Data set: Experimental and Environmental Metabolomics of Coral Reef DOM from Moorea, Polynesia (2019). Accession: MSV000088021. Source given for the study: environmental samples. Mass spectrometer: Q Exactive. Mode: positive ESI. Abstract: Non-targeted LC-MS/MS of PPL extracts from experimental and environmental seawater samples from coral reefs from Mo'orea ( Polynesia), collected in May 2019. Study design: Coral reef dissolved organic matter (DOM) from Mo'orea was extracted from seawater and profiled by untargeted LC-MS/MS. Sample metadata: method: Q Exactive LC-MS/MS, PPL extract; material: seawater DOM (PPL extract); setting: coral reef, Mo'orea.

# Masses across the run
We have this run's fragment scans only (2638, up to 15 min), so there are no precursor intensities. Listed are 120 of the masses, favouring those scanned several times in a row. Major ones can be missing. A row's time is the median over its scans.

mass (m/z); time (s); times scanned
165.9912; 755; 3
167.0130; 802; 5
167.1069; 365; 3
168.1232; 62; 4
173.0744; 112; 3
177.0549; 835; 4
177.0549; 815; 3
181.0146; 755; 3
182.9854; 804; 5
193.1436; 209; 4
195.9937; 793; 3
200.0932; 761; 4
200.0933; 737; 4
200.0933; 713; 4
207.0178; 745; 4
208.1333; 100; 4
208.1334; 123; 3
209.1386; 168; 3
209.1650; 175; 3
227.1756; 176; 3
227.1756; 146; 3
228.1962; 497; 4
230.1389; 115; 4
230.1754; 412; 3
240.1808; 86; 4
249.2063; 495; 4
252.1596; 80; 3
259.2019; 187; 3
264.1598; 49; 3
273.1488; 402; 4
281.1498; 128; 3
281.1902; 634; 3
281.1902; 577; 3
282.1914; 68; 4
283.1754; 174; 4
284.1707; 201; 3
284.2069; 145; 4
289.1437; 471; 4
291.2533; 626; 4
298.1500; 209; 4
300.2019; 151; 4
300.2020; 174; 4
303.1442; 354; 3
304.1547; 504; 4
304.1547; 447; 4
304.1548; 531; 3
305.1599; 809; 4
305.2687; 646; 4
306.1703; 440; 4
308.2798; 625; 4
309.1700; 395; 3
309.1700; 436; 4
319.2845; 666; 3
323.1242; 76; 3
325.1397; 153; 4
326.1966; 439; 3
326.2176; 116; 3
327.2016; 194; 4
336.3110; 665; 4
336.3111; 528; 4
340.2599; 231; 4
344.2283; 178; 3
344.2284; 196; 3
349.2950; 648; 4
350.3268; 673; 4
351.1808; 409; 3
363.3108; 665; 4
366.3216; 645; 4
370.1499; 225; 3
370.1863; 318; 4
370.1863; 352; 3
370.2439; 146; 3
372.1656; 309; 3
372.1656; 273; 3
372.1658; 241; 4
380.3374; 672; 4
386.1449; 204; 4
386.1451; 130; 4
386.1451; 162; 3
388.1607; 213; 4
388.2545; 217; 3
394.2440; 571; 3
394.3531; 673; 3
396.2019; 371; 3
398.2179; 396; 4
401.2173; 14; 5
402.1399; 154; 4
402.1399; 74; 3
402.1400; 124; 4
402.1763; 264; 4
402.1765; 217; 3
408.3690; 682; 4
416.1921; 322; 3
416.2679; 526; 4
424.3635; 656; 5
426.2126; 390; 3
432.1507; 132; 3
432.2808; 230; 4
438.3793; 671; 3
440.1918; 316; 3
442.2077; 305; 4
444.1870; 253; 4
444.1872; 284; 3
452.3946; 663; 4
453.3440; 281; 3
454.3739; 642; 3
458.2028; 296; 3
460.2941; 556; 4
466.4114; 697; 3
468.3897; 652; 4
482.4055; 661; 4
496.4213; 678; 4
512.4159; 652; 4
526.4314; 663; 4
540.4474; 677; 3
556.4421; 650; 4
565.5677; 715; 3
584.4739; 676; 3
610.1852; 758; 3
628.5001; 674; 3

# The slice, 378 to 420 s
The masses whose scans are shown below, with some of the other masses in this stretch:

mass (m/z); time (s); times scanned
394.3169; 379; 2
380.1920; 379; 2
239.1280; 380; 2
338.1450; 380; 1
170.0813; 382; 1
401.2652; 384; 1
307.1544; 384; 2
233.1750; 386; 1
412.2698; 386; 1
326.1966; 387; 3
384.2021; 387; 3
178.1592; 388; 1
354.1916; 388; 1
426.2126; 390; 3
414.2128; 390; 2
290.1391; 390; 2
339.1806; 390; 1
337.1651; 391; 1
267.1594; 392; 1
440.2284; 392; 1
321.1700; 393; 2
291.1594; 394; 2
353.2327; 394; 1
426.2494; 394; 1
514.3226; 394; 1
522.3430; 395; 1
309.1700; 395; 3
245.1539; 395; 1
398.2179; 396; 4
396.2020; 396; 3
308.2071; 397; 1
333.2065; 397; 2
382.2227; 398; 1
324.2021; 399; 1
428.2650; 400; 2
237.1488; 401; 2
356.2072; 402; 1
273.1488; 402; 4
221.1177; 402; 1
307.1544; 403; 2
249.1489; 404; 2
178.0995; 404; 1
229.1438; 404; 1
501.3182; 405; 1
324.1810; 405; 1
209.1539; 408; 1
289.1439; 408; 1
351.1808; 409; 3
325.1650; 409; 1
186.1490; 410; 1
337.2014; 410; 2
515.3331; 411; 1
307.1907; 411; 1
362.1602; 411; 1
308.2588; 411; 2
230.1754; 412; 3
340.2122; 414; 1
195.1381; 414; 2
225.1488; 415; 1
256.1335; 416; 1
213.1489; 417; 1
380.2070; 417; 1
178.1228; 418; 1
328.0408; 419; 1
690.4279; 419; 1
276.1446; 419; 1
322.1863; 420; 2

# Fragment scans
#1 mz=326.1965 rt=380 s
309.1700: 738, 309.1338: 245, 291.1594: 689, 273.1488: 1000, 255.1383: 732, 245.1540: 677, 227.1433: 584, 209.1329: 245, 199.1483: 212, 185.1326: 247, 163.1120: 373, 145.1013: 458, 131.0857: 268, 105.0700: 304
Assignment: C17H28NO5+; most likely C17H24O5 as [M+NH4]+. No structure assigned.
Annotated peaks: 309.1700 C17H25O5+ (NH3 lost); 291.1594 C17H23O4+ (H2O + NH3 lost); 273.1488 C17H21O3+ (2 H2O + NH3 lost); 255.1383 C17H19O2+; 245.1540 C16H21O2+; 227.1433 C16H19O+; 209.1329 C16H17+; 199.1483 C15H19+; 185.1326 C14H17+; 163.1120 C11H15O+; 145.1013 C11H13+; 131.0857 C10H11+; 105.0700 C8H9+

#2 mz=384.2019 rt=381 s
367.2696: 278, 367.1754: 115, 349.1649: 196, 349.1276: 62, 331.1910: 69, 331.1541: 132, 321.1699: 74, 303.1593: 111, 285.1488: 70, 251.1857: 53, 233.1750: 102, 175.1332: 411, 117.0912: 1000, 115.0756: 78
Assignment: C19H30NO7+; most likely C19H26O7 as [M+NH4]+. No structure assigned.
Annotated peaks: 367.1754 C19H27O7+ (NH3 lost); 349.1649 C19H25O6+ (H2O + NH3 lost); 331.1541 C19H23O5+ (2 H2O + NH3 lost); 321.1699 C18H25O5+ (CH5NO2 lost); 303.1593 C18H23O4+; 285.1488 C18H21O3+; 233.1750 C12H25O4+; 175.1332 C9H19O3+; 117.0912 C6H13O2+; 115.0756 C6H11O2+

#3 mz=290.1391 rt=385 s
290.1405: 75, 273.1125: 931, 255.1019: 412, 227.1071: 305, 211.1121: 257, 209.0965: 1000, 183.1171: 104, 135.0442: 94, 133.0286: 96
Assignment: C16H20NO4+; most likely C16H16O4 as [M+NH4]+. No structure assigned.
Annotated peaks: 290.1405 C16H20NO4+ (precursor); 273.1125 C16H17O4+ (NH3 lost); 255.1019 C16H15O3+ (H2O + NH3 lost); 227.1071 C15H15O2+ (CH5NO2 lost); 211.1121 C15H15O+ (CH5NO3 lost); 209.0965 C15H13O+; 183.1171 C14H15+; 135.0442 C8H7O2+; 133.0286 C8H5O2+

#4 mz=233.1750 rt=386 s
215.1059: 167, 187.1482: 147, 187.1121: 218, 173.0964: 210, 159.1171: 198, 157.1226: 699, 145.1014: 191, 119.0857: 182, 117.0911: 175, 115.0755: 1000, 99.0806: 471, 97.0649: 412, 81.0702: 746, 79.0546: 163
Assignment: The ion is C12H25O4+.
Annotated peaks: 157.1226 C9H17O2+ (C3H8O2 lost); 145.1014 C11H13+; 119.0857 C9H11+; 117.0911 C6H13O2+; 115.0755 C6H11O2+; 99.0806 C6H11O+; 97.0649 C6H9O+; 81.0702 C6H9+; 79.0546 C6H7+

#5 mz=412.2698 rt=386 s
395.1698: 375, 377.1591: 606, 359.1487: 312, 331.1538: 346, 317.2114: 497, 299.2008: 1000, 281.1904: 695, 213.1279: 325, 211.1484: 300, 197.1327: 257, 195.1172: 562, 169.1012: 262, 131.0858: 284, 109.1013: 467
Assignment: C22H38NO6+; most likely C22H34O6 as [M+NH4]+. No structure assigned.
Annotated peaks: 317.2114 C20H29O3+; 299.2008 C20H27O2+; 281.1904 C20H25O+; 213.1279 C15H17O+; 211.1484 C16H19+; 197.1327 C15H17+; 195.1172 C15H15+; 169.1012 C13H13+; 131.0858 C10H11+; 109.1013 C8H13+

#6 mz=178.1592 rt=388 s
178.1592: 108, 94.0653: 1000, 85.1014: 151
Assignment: C12H20N+; most likely C12H19N as [M+H]+. No structure assigned.
Annotated peaks: 178.1592 C12H20N+ (precursor); 94.0653 C6H8N+ (C6H12 lost); 85.1014 C6H13+ (C6H7N lost)

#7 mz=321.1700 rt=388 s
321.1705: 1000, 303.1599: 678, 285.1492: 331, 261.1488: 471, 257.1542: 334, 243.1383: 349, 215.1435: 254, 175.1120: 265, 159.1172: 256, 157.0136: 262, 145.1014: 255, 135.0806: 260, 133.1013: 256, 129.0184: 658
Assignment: The ion is C18H25O5+.
Annotated peaks: 321.1705 C18H25O5+ (precursor); 303.1599 C18H23O4+ (H2O lost); 285.1492 C18H21O3+ (2 H2O lost); 261.1488 C16H21O3+ (C2H4O2 lost); 257.1542 C17H21O2+ (CH2O2 + H2O lost); 243.1383 C16H19O2+ (C2H6O3 lost); 215.1435 C15H19O+; 175.1120 C12H15O+; 159.1172 C12H15+; 157.0136 C6H5O5+; 145.1014 C11H13+; 135.0806 C9H11O+; 133.1013 C10H13+; 129.0184 C5H5O4+

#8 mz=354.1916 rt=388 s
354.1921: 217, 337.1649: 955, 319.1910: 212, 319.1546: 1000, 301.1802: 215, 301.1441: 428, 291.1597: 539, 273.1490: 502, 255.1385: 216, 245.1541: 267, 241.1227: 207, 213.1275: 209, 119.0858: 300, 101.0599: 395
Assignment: C18H28NO6+; most likely C18H24O6 as [M+NH4]+. No structure assigned.
Annotated peaks: 354.1921 C18H28NO6+ (precursor); 337.1649 C18H25O6+ (NH3 lost); 319.1546 C18H23O5+ (H2O + NH3 lost); 301.1441 C18H21O4+ (2 H2O + NH3 lost); 291.1597 C17H23O4+ (CH5NO2 lost); 273.1490 C17H21O3+; 255.1385 C17H19O2+; 245.1541 C16H21O2+; 241.1227 C16H17O2+; 213.1275 C15H17O+; 119.0858 C9H11+; 101.0599 C5H9O2+

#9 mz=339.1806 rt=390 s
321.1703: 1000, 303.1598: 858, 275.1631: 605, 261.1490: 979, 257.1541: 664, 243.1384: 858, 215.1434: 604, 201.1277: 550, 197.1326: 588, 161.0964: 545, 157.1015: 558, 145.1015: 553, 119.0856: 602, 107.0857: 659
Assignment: C18H27O6+; most likely C18H26O6 as [M+H]+. No structure assigned.
Ranked candidates for C18H26O6 [M+H]+: 0.15 COC1OC(=O)C=C2C1C(O)C(O)C1C(C)(C(C)=O)CCCC21C; 0.07 COC1OC(=O)CC2C3(C)CCCC(C)(C(C)=O)C3C(O)C3OC132; 0.78 other
Annotated peaks: 321.1703 C18H25O5+ (H2O lost); 303.1598 C18H23O4+ (2 H2O lost); 261.1490 C16H21O3+ (C2H6O3 lost); 257.1541 C17H21O2+; 243.1384 C16H19O2+; 215.1434 C15H19O+; 201.1277 C14H17O+; 197.1326 C15H17+; 161.0964 C11H13O+; 157.1015 C12H13+; 145.1015 C11H13+; 119.0856 C9H11+; 107.0857 C8H11+

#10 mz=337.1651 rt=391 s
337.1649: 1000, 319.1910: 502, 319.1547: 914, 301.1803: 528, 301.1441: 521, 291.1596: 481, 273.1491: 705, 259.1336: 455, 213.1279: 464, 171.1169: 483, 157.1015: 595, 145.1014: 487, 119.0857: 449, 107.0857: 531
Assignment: Appears at about the same time as scan 8, and together they fit one molecule, C18H24O6, as [M+NH4]+ there and [M+H]+ here. That would make the ion C18H25O6+.
Annotated peaks: 337.1649 C18H25O6+ (precursor); 319.1547 C18H23O5+ (H2O lost); 301.1441 C18H21O4+ (2 H2O lost); 291.1596 C17H23O4+ (CH2O2 lost); 273.1491 C17H21O3+ (CH2O2 + H2O lost); 259.1336 C16H19O3+ (C2H6O3 lost); 213.1279 C15H17O+; 171.1169 C13H15+; 157.1015 C12H13+; 145.1014 C11H13+; 119.0857 C9H11+; 107.0857 C8H11+

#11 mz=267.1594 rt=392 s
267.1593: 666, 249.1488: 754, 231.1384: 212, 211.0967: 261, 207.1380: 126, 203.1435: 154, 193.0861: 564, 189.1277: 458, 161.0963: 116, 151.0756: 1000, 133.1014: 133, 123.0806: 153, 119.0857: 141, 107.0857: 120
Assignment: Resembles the [M+H]+ spectrum of parthenolide (C=C1C(=O)OC2C1CCC(C)=CCCC1(C)OC21, m/z 249.1485); the precursor differs by +H2O. That gives C15H23O4+. The scaffold is a hypothesis.
Annotated peaks: 267.1593 C15H23O4+ (precursor); 249.1488 C15H21O3+ (H2O lost); 231.1384 C15H19O2+ (2 H2O lost); 207.1380 C13H19O2+ (C2H4O2 lost); 203.1435 C14H19O+ (CH2O2 + H2O lost); 193.0861 C11H13O3+ (C4H10O lost); 189.1277 C13H17O+ (C2H6O3 lost); 161.0963 C11H13O+; 151.0756 C9H11O2+; 133.1014 C10H13+; 123.0806 C8H11O+; 119.0857 C9H11+; 107.0857 C8H11+

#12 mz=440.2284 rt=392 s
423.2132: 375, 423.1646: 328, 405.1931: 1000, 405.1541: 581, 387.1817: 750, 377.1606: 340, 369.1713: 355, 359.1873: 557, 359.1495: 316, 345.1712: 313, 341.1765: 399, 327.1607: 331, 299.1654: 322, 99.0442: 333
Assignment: C22H34NO8+; most likely C22H30O8 as [M+NH4]+. No structure assigned.
Annotated peaks: 387.1817 C22H27O6+ (2 H2O + NH3 lost); 377.1606 C20H25O7+; 359.1495 C20H23O6+; 299.1654 C19H23O3+; 99.0442 C5H7O2+

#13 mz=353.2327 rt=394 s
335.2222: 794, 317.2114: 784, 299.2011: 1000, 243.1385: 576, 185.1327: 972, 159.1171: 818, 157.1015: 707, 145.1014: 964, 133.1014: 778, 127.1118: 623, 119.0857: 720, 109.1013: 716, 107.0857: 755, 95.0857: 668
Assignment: The ion is C20H33O5+.
Annotated peaks: 335.2222 C20H31O4+ (H2O lost); 317.2114 C20H29O3+ (2 H2O lost); 299.2011 C20H27O2+ (3 H2O lost); 185.1327 C14H17+; 159.1171 C12H15+; 157.1015 C12H13+; 145.1014 C11H13+; 133.1014 C10H13+; 127.1118 C8H15O+; 119.0857 C9H11+; 109.1013 C8H13+; 107.0857 C8H11+; 95.0857 C7H11+

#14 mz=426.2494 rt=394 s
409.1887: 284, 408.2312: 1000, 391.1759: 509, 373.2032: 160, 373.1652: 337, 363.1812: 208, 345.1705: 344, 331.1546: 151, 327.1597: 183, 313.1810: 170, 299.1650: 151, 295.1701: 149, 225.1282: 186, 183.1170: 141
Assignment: The ion is C22H36NO7+. A better scan would help confirm this.
Annotated peaks: 363.1812 C20H27O6+; 345.1705 C20H25O5+; 331.1546 C19H23O5+; 327.1597 C20H23O4+; 313.1810 C20H25O3+; 299.1650 C19H23O3+; 295.1701 C20H23O2+; 225.1282 C16H17O+; 183.1170 C14H15+

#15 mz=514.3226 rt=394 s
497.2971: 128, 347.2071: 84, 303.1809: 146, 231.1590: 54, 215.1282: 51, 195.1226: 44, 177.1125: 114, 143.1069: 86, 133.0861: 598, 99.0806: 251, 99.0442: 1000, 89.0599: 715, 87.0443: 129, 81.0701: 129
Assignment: C23H48NO11+; most likely C23H44O11 as [M+NH4]+. No structure assigned.
Annotated peaks: 497.2971 C23H45O11+ (NH3 lost); 231.1590 C12H23O4+; 215.1282 C11H19O4+; 195.1226 C8H19O5+; 177.1125 C8H17O4+; 143.1069 C8H15O2+; 133.0861 C6H13O3+; 99.0806 C6H11O+; 99.0442 C5H7O2+; 89.0599 C4H9O2+; 87.0443 C4H7O2+; 81.0701 C6H9+

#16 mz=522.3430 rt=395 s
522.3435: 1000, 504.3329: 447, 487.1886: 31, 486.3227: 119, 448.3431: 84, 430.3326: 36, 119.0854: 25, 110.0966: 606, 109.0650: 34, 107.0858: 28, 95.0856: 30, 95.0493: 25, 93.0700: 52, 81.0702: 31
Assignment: The ion is C29H48NO7+.
Annotated peaks: 522.3435 C29H48NO7+ (precursor); 504.3329 C29H46NO6+ (H2O lost); 486.3227 C29H44NO5+ (2 H2O lost); 448.3431 C27H46NO4+ (C2H2O3 lost); 430.3326 C27H44NO3+ (C2H4O4 lost); 119.0854 C9H11+; 110.0966 C7H12N+; 109.0650 C7H9O+; 107.0858 C8H11+; 95.0856 C7H11+; 95.0493 C6H7O+; 93.0700 C7H9+; 81.0702 C6H9+

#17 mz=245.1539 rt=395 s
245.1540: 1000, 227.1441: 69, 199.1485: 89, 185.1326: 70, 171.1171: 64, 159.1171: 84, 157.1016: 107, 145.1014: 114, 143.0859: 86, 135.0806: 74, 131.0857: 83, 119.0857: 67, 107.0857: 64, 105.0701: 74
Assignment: The ion is C16H21O2+.
Annotated peaks: 245.1540 C16H21O2+ (precursor); 227.1441 C16H19O+ (H2O lost); 199.1485 C15H19+ (CH2O2 lost); 185.1326 C14H17+ (C2H4O2 lost); 171.1171 C13H15+ (C3H6O2 lost); 159.1171 C12H15+ (C4H6O2 lost); 157.1016 C12H13+ (C4H8O2 lost); 145.1014 C11H13+; 143.0859 C11H11+; 135.0806 C9H11O+; 131.0857 C10H11+; 119.0857 C9H11+; 107.0857 C8H11+; 105.0701 C8H9+

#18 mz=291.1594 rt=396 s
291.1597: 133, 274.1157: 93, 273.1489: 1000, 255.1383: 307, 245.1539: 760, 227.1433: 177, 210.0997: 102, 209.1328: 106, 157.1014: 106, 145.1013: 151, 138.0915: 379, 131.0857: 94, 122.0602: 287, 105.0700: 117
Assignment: The ion is C17H23O4+.
Annotated peaks: 291.1597 C17H23O4+ (precursor); 273.1489 C17H21O3+ (H2O lost); 255.1383 C17H19O2+ (2 H2O lost); 245.1539 C16H21O2+ (CH2O2 lost); 227.1433 C16H19O+ (CH2O2 + H2O lost); 209.1328 C16H17+; 157.1014 C12H13+; 145.1013 C11H13+; 131.0857 C10H11+; 105.0700 C8H9+

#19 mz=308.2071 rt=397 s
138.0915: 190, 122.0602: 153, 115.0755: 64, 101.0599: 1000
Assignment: Best ion formula, uncertain: C14H30NO6+.
Annotated peaks: 115.0755 C6H11O2+; 101.0599 C5H9O2+

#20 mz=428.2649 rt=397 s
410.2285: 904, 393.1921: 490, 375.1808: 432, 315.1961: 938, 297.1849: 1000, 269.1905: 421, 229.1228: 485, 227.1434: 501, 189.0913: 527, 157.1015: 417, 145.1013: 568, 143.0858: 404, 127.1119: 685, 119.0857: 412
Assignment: C22H38NO7+; most likely C22H34O7 as [M+NH4]+. No structure assigned.
Annotated peaks: 315.1961 C20H27O3+; 297.1849 C20H25O2+; 269.1905 C19H25O+; 229.1228 C15H17O2+; 227.1434 C16H19O+; 189.0913 C12H13O2+; 157.1015 C12H13+; 145.1013 C11H13+; 143.0858 C11H11+; 127.1119 C8H15O+; 119.0857 C9H11+

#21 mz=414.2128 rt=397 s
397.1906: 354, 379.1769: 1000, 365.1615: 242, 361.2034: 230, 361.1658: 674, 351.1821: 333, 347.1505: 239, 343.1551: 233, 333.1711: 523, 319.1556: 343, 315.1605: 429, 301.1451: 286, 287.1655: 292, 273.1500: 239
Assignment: C20H32NO8+; most likely C20H28O8 as [M+NH4]+. No structure assigned.

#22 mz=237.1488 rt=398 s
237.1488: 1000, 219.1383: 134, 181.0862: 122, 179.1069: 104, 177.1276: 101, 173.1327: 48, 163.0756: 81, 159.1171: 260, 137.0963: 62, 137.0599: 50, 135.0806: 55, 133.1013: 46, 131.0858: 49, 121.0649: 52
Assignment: Level 3: related to the [M+H-2H2O]+ ion of Dihydroartemisinin, CC1CCC2C(C)C(O)OC3OC4(C)CCC1C32OO4, with -C (-12.0000 Da). Ion formula C14H21O3+. The scaffold is a hypothesis.
Annotated peaks: 237.1488 C14H21O3+ (precursor); 219.1383 C14H19O2+ (H2O lost); 179.1069 C11H15O2+ (C3H6O lost); 177.1276 C12H17O+ (C2H4O2 lost); 173.1327 C13H17+ (CH2O2 + H2O lost); 159.1171 C12H15+ (C2H6O3 lost); 137.0963 C9H13O+; 137.0599 C8H9O2+; 135.0806 C9H11O+; 133.1013 C10H13+; 131.0858 C10H11+; 121.0649 C8H9O+

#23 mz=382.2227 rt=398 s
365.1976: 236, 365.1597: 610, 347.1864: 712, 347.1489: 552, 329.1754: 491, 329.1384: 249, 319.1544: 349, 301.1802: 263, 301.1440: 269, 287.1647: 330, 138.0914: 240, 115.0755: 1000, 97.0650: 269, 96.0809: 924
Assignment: The ion is C20H32NO6+.
Annotated peaks: 347.1864 C20H27O5+ (H2O + NH3 lost); 329.1754 C20H25O4+ (2 H2O + NH3 lost); 319.1544 C18H23O5+; 301.1802 C19H25O3+; 301.1440 C18H21O4+; 287.1647 C18H23O3+; 115.0755 C6H11O2+; 97.0650 C6H9O+

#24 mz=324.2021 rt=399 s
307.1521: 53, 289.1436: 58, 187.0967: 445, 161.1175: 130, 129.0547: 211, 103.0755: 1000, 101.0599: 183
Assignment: C14H30NO7+; most likely C14H26O7 as [M+NH4]+. No structure assigned.
Annotated peaks: 161.1175 C8H17O3+; 129.0547 C6H9O3+; 103.0755 C5H11O2+; 101.0599 C5H9O2+

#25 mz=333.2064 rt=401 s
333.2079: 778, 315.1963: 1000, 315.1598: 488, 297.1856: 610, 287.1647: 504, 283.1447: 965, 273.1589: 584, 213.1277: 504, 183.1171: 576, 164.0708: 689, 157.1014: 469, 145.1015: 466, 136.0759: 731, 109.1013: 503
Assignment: C20H29O4+; most likely C20H28O4 as [M+H]+. No structure assigned.
Annotated peaks: 333.2079 C20H29O4+ (precursor); 315.1963 C20H27O3+ (H2O lost); 297.1856 C20H25O2+ (2 H2O lost); 287.1647 C18H23O3+ (C2H6O lost); 213.1277 C15H17O+; 183.1171 C14H15+; 157.1014 C12H13+; 145.1015 C11H13+; 109.1013 C8H13+

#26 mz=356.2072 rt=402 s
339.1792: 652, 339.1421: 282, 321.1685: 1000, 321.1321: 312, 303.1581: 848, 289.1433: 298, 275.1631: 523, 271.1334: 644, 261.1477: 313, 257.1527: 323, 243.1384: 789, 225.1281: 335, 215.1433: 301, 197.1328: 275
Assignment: C18H30NO6+; most likely C18H26O6 as [M+NH4]+. No structure assigned.
Annotated peaks: 289.1433 C17H21O4+; 271.1334 C17H19O3+; 243.1384 C16H19O2+; 225.1281 C16H17O+; 215.1433 C15H19O+; 197.1328 C15H17+

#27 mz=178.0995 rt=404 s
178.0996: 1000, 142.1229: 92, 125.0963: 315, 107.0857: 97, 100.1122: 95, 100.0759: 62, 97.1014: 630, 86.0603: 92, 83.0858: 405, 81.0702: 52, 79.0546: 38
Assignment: [M+H]+ of C8H16ClNO; best candidate, uncertain: 8-chlorooctanamide, NC(=O)CCCCCCCCl. Class: Fatty Acyls.
Ranked candidates for C8H16ClNO [M+H]+: 0.64 8-chlorooctanamide, NC(=O)CCCCCCCCl; 0.36 other
Annotated peaks: 178.0996 C8H17ClNO+ (precursor); 142.1229 C8H16NO+ (HCl lost); 100.1122 C6H14N+ (C2H3ClO lost); 100.0759 C5H10NO+ (C3H7Cl lost); 97.1014 C7H13+ (CH4ClNO lost); 86.0603 C4H8NO+ (C4H9Cl lost); 83.0858 C6H11+ (C2H6ClNO lost); 81.0702 C6H9+; 79.0546 C6H7+

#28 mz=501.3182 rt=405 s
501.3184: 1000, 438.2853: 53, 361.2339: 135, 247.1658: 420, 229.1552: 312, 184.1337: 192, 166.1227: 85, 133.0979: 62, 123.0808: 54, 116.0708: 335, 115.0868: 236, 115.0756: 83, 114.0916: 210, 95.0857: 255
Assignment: C25H45N2O8+; most likely C25H44N2O8 as [M+H]+. No structure assigned.
Annotated peaks: 501.3184 C25H45N2O8+ (precursor); 438.2853 C24H40NO6+ (CH5NO2 lost); 361.2339 C17H33N2O6+; 247.1658 C11H23N2O4+; 229.1552 C11H21N2O3+; 184.1337 C10H18NO2+; 166.1227 C10H16NO+; 133.0979 C5H13N2O2+; 123.0808 C8H11O+; 116.0708 C5H10NO2+; 115.0868 C5H11N2O+; 115.0756 C6H11O2+; 114.0916 C6H12NO+; 95.0857 C7H11+

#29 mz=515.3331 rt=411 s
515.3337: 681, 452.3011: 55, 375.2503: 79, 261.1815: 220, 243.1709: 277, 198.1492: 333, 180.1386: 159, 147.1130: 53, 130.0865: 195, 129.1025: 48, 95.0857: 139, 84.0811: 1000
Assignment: C26H47N2O8+; most likely C26H46N2O8 as [M+H]+. No structure assigned. Class: Carboxylic acids and derivatives.
Annotated peaks: 515.3337 C26H47N2O8+ (precursor); 452.3011 C25H42NO6+ (CH5NO2 lost); 375.2503 C18H35N2O6+; 261.1815 C12H25N2O4+; 243.1709 C12H23N2O3+; 198.1492 C11H20NO2+; 180.1386 C11H18NO+; 147.1130 C6H15N2O2+; 130.0865 C6H12NO2+; 129.1025 C6H13N2O+; 95.0857 C7H11+; 84.0811 C5H10N+

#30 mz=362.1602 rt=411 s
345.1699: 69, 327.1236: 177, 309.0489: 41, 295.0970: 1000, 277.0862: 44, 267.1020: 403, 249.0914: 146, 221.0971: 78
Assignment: C19H24NO6+; most likely C19H20O6 as [M+NH4]+. No structure assigned.
Annotated peaks: 327.1236 C19H19O5+ (H2O + NH3 lost); 295.0970 C18H15O4+; 277.0862 C18H13O3+; 267.1020 C17H15O3+; 249.0914 C17H13O2+; 221.0971 C16H13O+

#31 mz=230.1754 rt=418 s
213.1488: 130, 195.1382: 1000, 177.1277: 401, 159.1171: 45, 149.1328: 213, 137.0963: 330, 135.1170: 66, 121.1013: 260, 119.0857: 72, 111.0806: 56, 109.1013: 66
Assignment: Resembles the [M+NH4]+ spectrum of 2-((1S)-1-Hydroxypentyl)-4-methoxy-2,3-dihydropyran-6-one (CCCCC(O)C1CC(OC)=CC(=O)O1, m/z 232.1543); the precursor differs by +CH2 -O. Ion C12H24NO3+, neutral C12H20O3. The scaffold is a hypothesis.
Annotated peaks: 213.1488 C12H21O3+ (NH3 lost); 195.1382 C12H19O2+ (H2O + NH3 lost); 177.1277 C12H17O+ (2 H2O + NH3 lost); 149.1328 C11H17+; 137.0963 C9H13O+; 135.1170 C10H15+; 121.1013 C9H13+; 119.0857 C9H11+; 111.0806 C7H11O+; 109.1013 C8H13+

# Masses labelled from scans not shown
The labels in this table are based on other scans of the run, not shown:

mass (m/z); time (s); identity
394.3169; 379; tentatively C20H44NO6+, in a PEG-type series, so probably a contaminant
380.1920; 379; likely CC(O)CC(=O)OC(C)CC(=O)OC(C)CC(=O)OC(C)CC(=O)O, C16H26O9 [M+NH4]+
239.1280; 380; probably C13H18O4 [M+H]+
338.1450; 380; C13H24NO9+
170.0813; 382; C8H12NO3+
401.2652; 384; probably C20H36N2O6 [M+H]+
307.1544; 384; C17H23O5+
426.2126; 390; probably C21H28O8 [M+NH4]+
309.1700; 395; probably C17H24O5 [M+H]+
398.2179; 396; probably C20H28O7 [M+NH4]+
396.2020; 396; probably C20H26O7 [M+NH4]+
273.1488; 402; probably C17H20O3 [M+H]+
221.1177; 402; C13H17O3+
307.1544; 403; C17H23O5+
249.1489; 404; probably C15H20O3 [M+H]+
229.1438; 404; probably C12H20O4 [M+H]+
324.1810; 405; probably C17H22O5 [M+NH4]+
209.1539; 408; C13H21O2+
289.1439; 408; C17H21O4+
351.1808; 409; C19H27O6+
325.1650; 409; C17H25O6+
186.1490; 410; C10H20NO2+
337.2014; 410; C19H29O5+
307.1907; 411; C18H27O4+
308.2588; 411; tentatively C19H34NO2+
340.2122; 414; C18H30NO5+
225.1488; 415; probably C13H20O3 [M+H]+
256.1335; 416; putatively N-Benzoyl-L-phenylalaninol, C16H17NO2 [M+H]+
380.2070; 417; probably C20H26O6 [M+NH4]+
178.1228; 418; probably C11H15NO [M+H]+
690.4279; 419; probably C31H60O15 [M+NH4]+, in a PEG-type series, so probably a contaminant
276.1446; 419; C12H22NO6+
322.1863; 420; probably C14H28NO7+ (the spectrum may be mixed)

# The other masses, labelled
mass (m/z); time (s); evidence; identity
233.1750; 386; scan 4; C12H25O4+
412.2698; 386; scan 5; probably C22H34O6 [M+NH4]+
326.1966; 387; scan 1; probably C17H24O5 [M+NH4]+
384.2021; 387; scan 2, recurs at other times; probably C19H26O7 [M+NH4]+ (perhaps background, or a peak's tail)
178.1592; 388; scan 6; probably C12H19N [M+H]+
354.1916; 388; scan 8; probably C18H24O6 [M+NH4]+
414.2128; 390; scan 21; probably C20H28O8 [M+NH4]+
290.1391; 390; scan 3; probably C16H16O4 [M+NH4]+
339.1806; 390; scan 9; probably C18H26O6 [M+H]+
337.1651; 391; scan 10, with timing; probably [M+H]+ of the molecule that gives 354.1916 (C18H24O6)
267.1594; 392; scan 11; C15H23O4+
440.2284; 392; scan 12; probably C22H30O8 [M+NH4]+
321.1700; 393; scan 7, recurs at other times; C18H25O5+ (perhaps background, or a peak's tail)
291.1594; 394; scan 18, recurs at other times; C17H23O4+ (perhaps background, or a peak's tail)
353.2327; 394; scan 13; C20H33O5+
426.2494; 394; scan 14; probably C22H36NO7+
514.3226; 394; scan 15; probably C23H44O11 [M+NH4]+, in a PEG-type series, so probably a contaminant
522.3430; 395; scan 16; C29H48NO7+
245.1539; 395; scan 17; C16H21O2+
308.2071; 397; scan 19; tentatively C14H30NO6+
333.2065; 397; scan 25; probably C20H28O4 [M+H]+
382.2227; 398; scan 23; C20H32NO6+
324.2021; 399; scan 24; probably C14H26O7 [M+NH4]+
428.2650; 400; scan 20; probably C22H34O7 [M+NH4]+
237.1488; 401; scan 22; C14H21O3+
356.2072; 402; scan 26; probably C18H26O6 [M+NH4]+
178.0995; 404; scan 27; tentatively 8-chlorooctanamide, C8H16ClNO [M+H]+
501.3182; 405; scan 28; probably C25H44N2O8 [M+H]+
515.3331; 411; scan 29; probably C26H46N2O8 [M+H]+
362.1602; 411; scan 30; probably C19H20O6 [M+NH4]+
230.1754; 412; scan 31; probably C12H20O3 [M+NH4]+
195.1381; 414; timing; probably [M+H-H2O]+ of the molecule that gives 230.1754 (C12H20O3)
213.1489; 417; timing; probably [M+H]+ of the molecule that gives 230.1754 (C12H20O3)
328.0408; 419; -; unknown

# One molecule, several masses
- At 388 s, 2 masses probably come from one molecule, C18H24O6: 354.1916 [M+NH4]+ and 337.1651 [M+H]+.
- At 412 s, 3 masses probably come from one molecule, C12H20O3: 230.1754 [M+NH4]+, 213.1489 [M+H]+ and 195.1381 [M+H-H2O]+.